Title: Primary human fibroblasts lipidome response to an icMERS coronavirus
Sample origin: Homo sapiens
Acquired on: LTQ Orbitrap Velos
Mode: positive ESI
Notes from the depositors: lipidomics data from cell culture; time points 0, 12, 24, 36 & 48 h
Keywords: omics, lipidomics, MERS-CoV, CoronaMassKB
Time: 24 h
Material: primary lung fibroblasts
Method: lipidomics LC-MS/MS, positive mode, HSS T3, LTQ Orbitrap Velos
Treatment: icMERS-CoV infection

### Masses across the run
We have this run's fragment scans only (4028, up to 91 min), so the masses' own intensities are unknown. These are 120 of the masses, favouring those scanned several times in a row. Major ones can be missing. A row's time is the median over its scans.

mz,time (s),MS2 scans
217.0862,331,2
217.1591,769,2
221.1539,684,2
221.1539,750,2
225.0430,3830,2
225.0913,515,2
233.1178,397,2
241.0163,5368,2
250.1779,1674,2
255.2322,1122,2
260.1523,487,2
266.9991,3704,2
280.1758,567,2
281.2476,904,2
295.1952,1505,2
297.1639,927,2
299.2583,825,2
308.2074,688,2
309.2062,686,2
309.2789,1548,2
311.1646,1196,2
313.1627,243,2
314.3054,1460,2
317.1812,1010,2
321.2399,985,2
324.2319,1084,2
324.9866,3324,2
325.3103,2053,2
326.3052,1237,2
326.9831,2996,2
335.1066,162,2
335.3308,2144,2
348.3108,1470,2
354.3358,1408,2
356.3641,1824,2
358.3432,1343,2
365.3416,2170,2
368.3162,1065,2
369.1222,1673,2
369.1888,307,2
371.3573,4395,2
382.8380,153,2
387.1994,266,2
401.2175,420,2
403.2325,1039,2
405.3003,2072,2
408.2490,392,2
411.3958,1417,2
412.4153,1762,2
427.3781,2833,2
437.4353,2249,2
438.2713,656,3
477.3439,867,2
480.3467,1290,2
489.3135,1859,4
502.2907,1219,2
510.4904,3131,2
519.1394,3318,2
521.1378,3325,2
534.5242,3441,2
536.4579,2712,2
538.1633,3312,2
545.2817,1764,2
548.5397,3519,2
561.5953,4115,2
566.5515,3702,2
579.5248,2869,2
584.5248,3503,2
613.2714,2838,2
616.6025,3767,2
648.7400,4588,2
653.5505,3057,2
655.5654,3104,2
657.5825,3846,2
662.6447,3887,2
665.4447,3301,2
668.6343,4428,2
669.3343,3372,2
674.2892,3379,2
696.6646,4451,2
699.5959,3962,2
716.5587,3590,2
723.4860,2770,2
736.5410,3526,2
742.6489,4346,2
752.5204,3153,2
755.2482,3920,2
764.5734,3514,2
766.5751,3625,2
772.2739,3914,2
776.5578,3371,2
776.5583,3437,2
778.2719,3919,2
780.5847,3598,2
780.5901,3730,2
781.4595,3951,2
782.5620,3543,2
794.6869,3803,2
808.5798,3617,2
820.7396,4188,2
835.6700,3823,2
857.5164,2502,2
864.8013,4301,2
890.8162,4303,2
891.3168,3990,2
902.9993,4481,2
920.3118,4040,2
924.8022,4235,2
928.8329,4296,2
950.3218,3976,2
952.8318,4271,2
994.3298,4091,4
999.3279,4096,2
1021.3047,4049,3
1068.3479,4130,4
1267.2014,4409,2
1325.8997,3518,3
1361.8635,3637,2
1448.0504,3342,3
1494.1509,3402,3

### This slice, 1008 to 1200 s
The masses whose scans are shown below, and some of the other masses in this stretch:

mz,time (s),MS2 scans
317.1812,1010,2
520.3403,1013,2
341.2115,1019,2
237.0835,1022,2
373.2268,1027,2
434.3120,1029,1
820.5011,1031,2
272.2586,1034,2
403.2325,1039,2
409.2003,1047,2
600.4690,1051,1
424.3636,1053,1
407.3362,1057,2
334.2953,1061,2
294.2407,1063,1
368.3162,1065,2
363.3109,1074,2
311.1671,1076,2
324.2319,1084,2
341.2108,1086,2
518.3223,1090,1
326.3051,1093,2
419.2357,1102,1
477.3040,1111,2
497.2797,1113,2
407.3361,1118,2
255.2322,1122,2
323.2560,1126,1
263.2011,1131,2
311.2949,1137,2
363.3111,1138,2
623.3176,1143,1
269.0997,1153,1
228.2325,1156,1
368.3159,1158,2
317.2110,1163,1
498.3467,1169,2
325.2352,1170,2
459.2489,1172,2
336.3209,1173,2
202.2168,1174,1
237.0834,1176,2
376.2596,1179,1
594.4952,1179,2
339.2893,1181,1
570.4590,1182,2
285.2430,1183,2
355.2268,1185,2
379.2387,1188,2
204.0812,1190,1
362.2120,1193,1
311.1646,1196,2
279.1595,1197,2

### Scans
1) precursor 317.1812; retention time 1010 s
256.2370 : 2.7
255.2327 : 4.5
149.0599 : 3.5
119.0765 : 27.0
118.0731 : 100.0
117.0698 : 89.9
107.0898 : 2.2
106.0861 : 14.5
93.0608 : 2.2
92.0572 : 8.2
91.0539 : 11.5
Small ions: 117.0698 C9H9+, 106.0861 C4H12NO2+, 91.0539 C7H7+.

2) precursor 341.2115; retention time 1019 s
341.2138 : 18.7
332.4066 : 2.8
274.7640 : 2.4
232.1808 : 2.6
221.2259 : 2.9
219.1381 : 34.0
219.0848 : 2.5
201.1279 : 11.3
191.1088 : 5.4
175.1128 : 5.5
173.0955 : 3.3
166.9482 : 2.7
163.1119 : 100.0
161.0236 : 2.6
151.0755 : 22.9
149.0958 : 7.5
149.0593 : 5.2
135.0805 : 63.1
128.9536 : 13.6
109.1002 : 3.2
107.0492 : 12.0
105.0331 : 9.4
Likely formula C22H28O3 ([M+H]+, ion C22H29O3+).
Peak formulas, by exact mass: 105.0331 C7H5O+; 107.0492 C7H7O+; 135.0805 C9H11O+; 149.0593 C9H9O2+; 149.0958 C10H13O+; 151.0755 C9H11O2+; 163.1119 C11H15O+; 201.1279 C14H17O+; 219.1381 C14H19O2+; 341.2138 C22H29O3+ (precursor)

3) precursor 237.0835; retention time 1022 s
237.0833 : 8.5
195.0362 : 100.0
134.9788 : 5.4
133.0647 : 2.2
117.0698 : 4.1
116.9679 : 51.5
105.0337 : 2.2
Likely inorganic or metal-containing ion.

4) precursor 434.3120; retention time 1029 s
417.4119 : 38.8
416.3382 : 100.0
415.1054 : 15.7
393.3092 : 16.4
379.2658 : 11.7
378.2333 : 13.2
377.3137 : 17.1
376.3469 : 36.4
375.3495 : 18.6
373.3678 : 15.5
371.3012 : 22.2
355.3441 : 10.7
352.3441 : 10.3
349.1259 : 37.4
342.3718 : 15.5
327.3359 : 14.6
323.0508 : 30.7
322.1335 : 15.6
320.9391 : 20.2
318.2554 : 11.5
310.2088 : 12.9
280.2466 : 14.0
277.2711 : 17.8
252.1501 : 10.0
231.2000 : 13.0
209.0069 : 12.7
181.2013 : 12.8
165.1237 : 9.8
Small ions: 165.1237 C6H17N2O3+.

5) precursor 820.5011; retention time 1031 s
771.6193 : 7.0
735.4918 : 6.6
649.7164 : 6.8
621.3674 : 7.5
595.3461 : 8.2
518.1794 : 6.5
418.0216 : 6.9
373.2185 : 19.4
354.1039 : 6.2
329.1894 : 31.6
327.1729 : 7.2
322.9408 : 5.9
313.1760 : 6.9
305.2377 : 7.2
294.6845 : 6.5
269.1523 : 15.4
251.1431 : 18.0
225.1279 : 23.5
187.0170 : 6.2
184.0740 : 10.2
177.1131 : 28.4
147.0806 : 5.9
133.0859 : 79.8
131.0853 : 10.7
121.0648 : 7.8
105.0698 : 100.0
Small ions: 133.0859 C6H13O3+, 131.0853 C10H11+, 121.0648 C8H9O+, 105.0698 C8H9+. Possible markers: 133.0859 (polyethylene glycol unit).

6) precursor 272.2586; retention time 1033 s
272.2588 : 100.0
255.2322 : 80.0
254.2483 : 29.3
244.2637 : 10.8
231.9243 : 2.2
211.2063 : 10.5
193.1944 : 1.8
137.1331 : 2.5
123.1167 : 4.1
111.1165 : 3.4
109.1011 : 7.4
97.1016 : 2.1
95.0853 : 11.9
Likely formula C16H33NO2 ([M+H]+, ion C16H34NO2+). Likely class: Organonitrogen compounds.
Peak formulas, by exact mass: 95.0853 C7H11+; 109.1011 C8H13+; 111.1165 C8H15+; 123.1167 C9H15+; 211.2063 C14H27O+ loss of C2H7NO; 244.2637 C15H34NO+ loss of CO; 254.2483 C16H32NO+ loss of H2O; 255.2322 C16H31O2+ loss of NH3; 272.2588 C16H34NO2+ (precursor)
Candidates for C16H33NO2 [M+H]+, with the chance of each: Myristoyl Ethanolamide, CCCCCCCCCCCCCC(=O)NCCO: 0.17; not listed: 0.83

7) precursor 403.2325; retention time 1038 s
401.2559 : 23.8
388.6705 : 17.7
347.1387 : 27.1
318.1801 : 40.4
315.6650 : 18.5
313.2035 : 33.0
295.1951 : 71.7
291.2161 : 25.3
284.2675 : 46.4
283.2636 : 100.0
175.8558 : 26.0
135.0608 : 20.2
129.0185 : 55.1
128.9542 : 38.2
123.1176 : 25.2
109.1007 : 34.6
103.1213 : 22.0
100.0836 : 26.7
Best ion formula, uncertain: C20H35O8+.

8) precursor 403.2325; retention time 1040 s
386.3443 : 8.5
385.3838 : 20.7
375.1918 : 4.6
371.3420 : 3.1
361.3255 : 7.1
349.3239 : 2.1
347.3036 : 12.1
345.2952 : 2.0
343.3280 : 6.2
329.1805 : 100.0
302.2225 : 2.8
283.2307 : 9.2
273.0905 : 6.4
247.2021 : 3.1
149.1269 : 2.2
Best ion formula, uncertain: C20H35O8+. This scan alone may not settle the call. Much of the strong signal is not assigned to this ion.

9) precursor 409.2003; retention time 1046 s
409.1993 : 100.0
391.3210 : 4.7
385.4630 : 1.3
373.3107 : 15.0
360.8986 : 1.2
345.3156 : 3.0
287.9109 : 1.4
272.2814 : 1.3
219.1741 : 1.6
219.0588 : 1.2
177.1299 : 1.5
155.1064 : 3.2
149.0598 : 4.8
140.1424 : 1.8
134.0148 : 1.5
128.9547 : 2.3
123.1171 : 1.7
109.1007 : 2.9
Small ions: 123.1171 C9H15+, 109.1007 C8H13+.

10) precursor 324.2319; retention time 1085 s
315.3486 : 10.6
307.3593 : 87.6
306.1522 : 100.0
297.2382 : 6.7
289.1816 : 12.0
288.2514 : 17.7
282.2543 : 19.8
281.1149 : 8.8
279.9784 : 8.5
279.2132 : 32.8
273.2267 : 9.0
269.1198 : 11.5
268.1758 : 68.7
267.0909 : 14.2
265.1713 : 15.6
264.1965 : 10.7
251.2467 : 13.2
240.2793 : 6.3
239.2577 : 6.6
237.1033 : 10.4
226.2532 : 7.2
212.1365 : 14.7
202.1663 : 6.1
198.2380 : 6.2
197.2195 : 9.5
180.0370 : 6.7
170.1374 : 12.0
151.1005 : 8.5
Ion formula C22H30NO+; adduct and structure open. This scan alone may not settle the call. Much of the strong signal is not assigned to this ion.

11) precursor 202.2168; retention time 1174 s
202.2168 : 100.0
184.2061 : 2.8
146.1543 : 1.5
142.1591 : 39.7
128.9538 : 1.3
Likely formula C12H27NO ([M+H]+, ion C12H28NO+).
Peak formulas, by exact mass: 142.1591 C9H20N+ loss of C3H8O; 184.2061 C12H26N+ loss of H2O; 202.2168 C12H28NO+ (precursor)

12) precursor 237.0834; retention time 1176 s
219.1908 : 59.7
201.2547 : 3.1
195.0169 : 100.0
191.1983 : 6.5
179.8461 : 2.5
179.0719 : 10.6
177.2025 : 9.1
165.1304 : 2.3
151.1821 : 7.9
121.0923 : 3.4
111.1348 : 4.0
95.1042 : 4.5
Likely inorganic or metal-containing ion. This scan alone may not settle the call.

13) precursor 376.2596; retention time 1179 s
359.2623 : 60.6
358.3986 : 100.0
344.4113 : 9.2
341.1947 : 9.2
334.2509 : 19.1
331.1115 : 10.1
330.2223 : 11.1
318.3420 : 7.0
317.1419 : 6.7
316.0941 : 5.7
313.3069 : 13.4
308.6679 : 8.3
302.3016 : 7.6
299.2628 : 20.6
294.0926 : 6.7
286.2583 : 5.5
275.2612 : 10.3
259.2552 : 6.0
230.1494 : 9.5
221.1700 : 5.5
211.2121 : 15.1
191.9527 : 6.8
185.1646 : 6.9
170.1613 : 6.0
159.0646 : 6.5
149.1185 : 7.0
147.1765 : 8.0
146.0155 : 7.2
Ion formula C21H34N3O3+; adduct and structure open. This scan alone may not settle the call. Much of the strong signal is not assigned to this ion.

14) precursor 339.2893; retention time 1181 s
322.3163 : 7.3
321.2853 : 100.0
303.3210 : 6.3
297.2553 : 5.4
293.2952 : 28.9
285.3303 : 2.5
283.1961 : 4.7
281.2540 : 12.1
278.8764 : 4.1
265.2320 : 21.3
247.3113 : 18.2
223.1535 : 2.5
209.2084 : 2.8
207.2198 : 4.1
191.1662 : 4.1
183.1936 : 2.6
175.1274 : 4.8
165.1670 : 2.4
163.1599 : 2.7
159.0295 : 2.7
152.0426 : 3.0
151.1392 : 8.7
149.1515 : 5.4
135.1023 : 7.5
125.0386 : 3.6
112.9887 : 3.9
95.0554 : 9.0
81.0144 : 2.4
Ion formula C21H39O3+; adduct and structure open. This scan alone may not settle the call. Much of the strong signal is not assigned to this ion.

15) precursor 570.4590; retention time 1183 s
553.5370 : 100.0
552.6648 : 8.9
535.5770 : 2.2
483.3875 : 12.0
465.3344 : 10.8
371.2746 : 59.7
Best ion formula, uncertain: C29H64NO9+. This scan alone may not settle the call. Much of the strong signal is not assigned to this ion.

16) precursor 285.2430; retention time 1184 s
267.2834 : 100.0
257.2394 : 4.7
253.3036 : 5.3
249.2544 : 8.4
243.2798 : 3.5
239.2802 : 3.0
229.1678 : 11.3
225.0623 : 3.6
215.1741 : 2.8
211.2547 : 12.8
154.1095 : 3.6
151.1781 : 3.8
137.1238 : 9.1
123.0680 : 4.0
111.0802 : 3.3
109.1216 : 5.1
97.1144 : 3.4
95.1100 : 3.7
Ion formula C17H33O3+; adduct and structure open. This scan alone may not settle the call. Much of the strong signal is not assigned to this ion.

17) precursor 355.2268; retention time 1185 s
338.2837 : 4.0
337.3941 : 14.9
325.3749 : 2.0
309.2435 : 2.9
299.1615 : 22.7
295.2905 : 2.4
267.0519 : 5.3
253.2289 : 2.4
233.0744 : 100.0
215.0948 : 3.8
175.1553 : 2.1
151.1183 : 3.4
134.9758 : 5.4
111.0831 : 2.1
Ion formula C23H31O3+; adduct and structure open. This scan alone may not settle the call. Much of the strong signal is not assigned to this ion.

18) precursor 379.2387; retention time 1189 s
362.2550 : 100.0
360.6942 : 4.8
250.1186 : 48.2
Ion formula C24H31N2O2+; adduct and structure open. This scan alone may not settle the call. Much of the strong signal is not assigned to this ion.

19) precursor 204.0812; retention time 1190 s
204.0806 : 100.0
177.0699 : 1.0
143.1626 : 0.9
Best ion formula, uncertain: C15H10N+. This scan alone may not settle the call.
Peak formulas, by exact mass: 177.0699 C14H9+ loss of HCN; 204.0806 C15H10N+ (precursor)

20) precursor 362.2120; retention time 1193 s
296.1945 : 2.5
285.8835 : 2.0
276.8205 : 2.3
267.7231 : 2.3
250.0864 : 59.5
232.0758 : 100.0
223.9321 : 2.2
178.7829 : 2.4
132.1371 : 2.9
[M+H]+ of C24H27NO2; probably Octocrylene, CCCCC(CC)COC(=O)C(C#N)=C(c1ccccc1)c1ccccc1 or a near isomer.
Peak formulas, by exact mass: 232.0758 C16H10NO+; 250.0864 C16H12NO2+
Candidates for C24H27NO2 [M+H]+, with the chance of each: Octocrylene, CCCCC(CC)COC(=O)C(C#N)=C(c1ccccc1)c1ccccc1: 0.41; octan-2-yl 2-cyano-3,3-diphenylprop-2-enoate, CCCCCCC(C)OC(=O)C(C#N)=C(c1ccccc1)c1ccccc1: 0.05; octyl 2-cyano-3,3-diphenylprop-2-enoate, CCCCCCCCOC(=O)C(C#N)=C(c1ccccc1)c1ccccc1: 0.05; 2-ethylhexyl 2-isocyano-3,3-diphenylprop-2-enoate, [C-]#[N+]C(C(=O)OCC(CC)CCCC)=C(c1ccccc1)c1ccccc1: 0.05; not listed: 0.44

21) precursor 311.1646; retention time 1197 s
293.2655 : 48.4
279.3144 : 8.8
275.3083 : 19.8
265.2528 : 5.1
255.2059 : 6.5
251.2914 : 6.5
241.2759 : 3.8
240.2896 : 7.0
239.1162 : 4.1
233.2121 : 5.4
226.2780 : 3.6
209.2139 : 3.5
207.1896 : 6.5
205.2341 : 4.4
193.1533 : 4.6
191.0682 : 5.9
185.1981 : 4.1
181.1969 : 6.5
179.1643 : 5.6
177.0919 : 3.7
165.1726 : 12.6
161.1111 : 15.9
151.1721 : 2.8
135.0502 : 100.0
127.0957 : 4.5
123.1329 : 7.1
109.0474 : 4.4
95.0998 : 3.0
Ion formula C20H23O3+; adduct and structure open. This scan alone may not settle the call. Much of the strong signal is not assigned to this ion.

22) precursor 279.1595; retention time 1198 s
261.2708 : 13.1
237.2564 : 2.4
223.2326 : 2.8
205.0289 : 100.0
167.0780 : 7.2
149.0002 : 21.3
Ion formula C16H23O4+; adduct and structure open. This scan alone may not settle the call. Much of the strong signal is not assigned to this ion.

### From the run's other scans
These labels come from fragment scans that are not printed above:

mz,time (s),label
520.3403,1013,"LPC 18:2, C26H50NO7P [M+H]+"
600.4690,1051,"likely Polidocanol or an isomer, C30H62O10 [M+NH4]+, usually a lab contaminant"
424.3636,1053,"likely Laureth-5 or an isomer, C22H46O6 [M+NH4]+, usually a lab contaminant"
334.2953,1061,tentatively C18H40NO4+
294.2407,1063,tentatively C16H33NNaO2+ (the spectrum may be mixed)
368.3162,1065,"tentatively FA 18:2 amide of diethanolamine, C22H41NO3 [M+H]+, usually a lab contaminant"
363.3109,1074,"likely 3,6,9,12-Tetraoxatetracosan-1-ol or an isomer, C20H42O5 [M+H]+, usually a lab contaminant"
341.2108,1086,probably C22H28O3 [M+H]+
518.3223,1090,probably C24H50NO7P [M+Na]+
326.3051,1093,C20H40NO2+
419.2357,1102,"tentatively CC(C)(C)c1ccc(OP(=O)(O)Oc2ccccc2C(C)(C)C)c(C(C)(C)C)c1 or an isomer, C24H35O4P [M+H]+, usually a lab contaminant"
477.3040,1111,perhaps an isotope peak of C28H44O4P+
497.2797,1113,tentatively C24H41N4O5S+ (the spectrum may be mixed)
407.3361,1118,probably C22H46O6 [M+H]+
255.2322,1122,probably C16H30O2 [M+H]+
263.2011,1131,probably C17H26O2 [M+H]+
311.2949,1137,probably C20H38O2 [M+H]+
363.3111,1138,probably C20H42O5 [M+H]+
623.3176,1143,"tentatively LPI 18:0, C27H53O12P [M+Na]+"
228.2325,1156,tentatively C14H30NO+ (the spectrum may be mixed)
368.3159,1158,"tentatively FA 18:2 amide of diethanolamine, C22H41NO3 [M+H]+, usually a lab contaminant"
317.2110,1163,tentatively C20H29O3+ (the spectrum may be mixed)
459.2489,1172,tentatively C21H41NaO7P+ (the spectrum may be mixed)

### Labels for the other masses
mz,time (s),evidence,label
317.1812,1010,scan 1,not assigned
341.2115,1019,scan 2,probably C22H28O3 [M+H]+
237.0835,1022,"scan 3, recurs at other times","probably an inorganic or metal-containing ion (perhaps background, or a peak's tail)"
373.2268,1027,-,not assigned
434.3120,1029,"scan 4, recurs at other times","not assigned (perhaps background, or a peak's tail)"
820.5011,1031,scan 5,not assigned
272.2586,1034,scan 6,probably C16H33NO2 [M+H]+
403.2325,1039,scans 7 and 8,tentatively C20H35O8+
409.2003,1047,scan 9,not assigned
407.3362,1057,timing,"probably [M+H]+ of the molecule that gives 424.3636 (likely Laureth-5 or an isomer), usually a lab contaminant"
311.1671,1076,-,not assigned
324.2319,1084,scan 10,probably C22H30NO+ (the spectrum may be mixed)
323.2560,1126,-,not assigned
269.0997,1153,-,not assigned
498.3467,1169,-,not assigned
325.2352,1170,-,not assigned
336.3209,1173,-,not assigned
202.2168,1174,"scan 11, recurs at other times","probably C12H27NO [M+H]+ (perhaps background, or a peak's tail)"
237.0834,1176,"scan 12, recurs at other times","probably an inorganic or metal-containing ion (perhaps background, or a peak's tail)"
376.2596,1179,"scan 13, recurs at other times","probably C21H34N3O3+ (the spectrum may be mixed) (perhaps background, or a peak's tail)"
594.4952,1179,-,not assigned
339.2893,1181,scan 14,probably C21H39O3+ (the spectrum may be mixed)
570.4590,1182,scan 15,tentatively C29H64NO9+ (the spectrum may be mixed)
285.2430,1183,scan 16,probably C17H33O3+ (the spectrum may be mixed)
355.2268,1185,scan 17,probably C23H31O3+ (the spectrum may be mixed)
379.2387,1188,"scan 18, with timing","probably [M+NH4]+ of the molecule that gives 362.2120 (likely Octocrylene or an isomer), usually a lab contaminant"
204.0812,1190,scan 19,tentatively C15H10N+
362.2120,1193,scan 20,"likely Octocrylene or an isomer, C24H27NO2 [M+H]+, usually a lab contaminant"
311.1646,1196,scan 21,probably C20H23O3+ (the spectrum may be mixed)
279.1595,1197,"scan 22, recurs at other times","probably C16H23O4+ (the spectrum may be mixed) (perhaps background, or a peak's tail)"

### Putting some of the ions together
- At 1053 s, 2 masses probably come from one molecule, likely Laureth-5 or an isomer (C22H46O6), usually a lab contaminant: 424.3636 [M+NH4]+ and 407.3362 [M+H]+.
- At 1193 s, 2 masses probably come from one molecule, likely Octocrylene or an isomer (C24H27NO2), usually a lab contaminant: 362.2120 [M+H]+ and 379.2387 [M+NH4]+.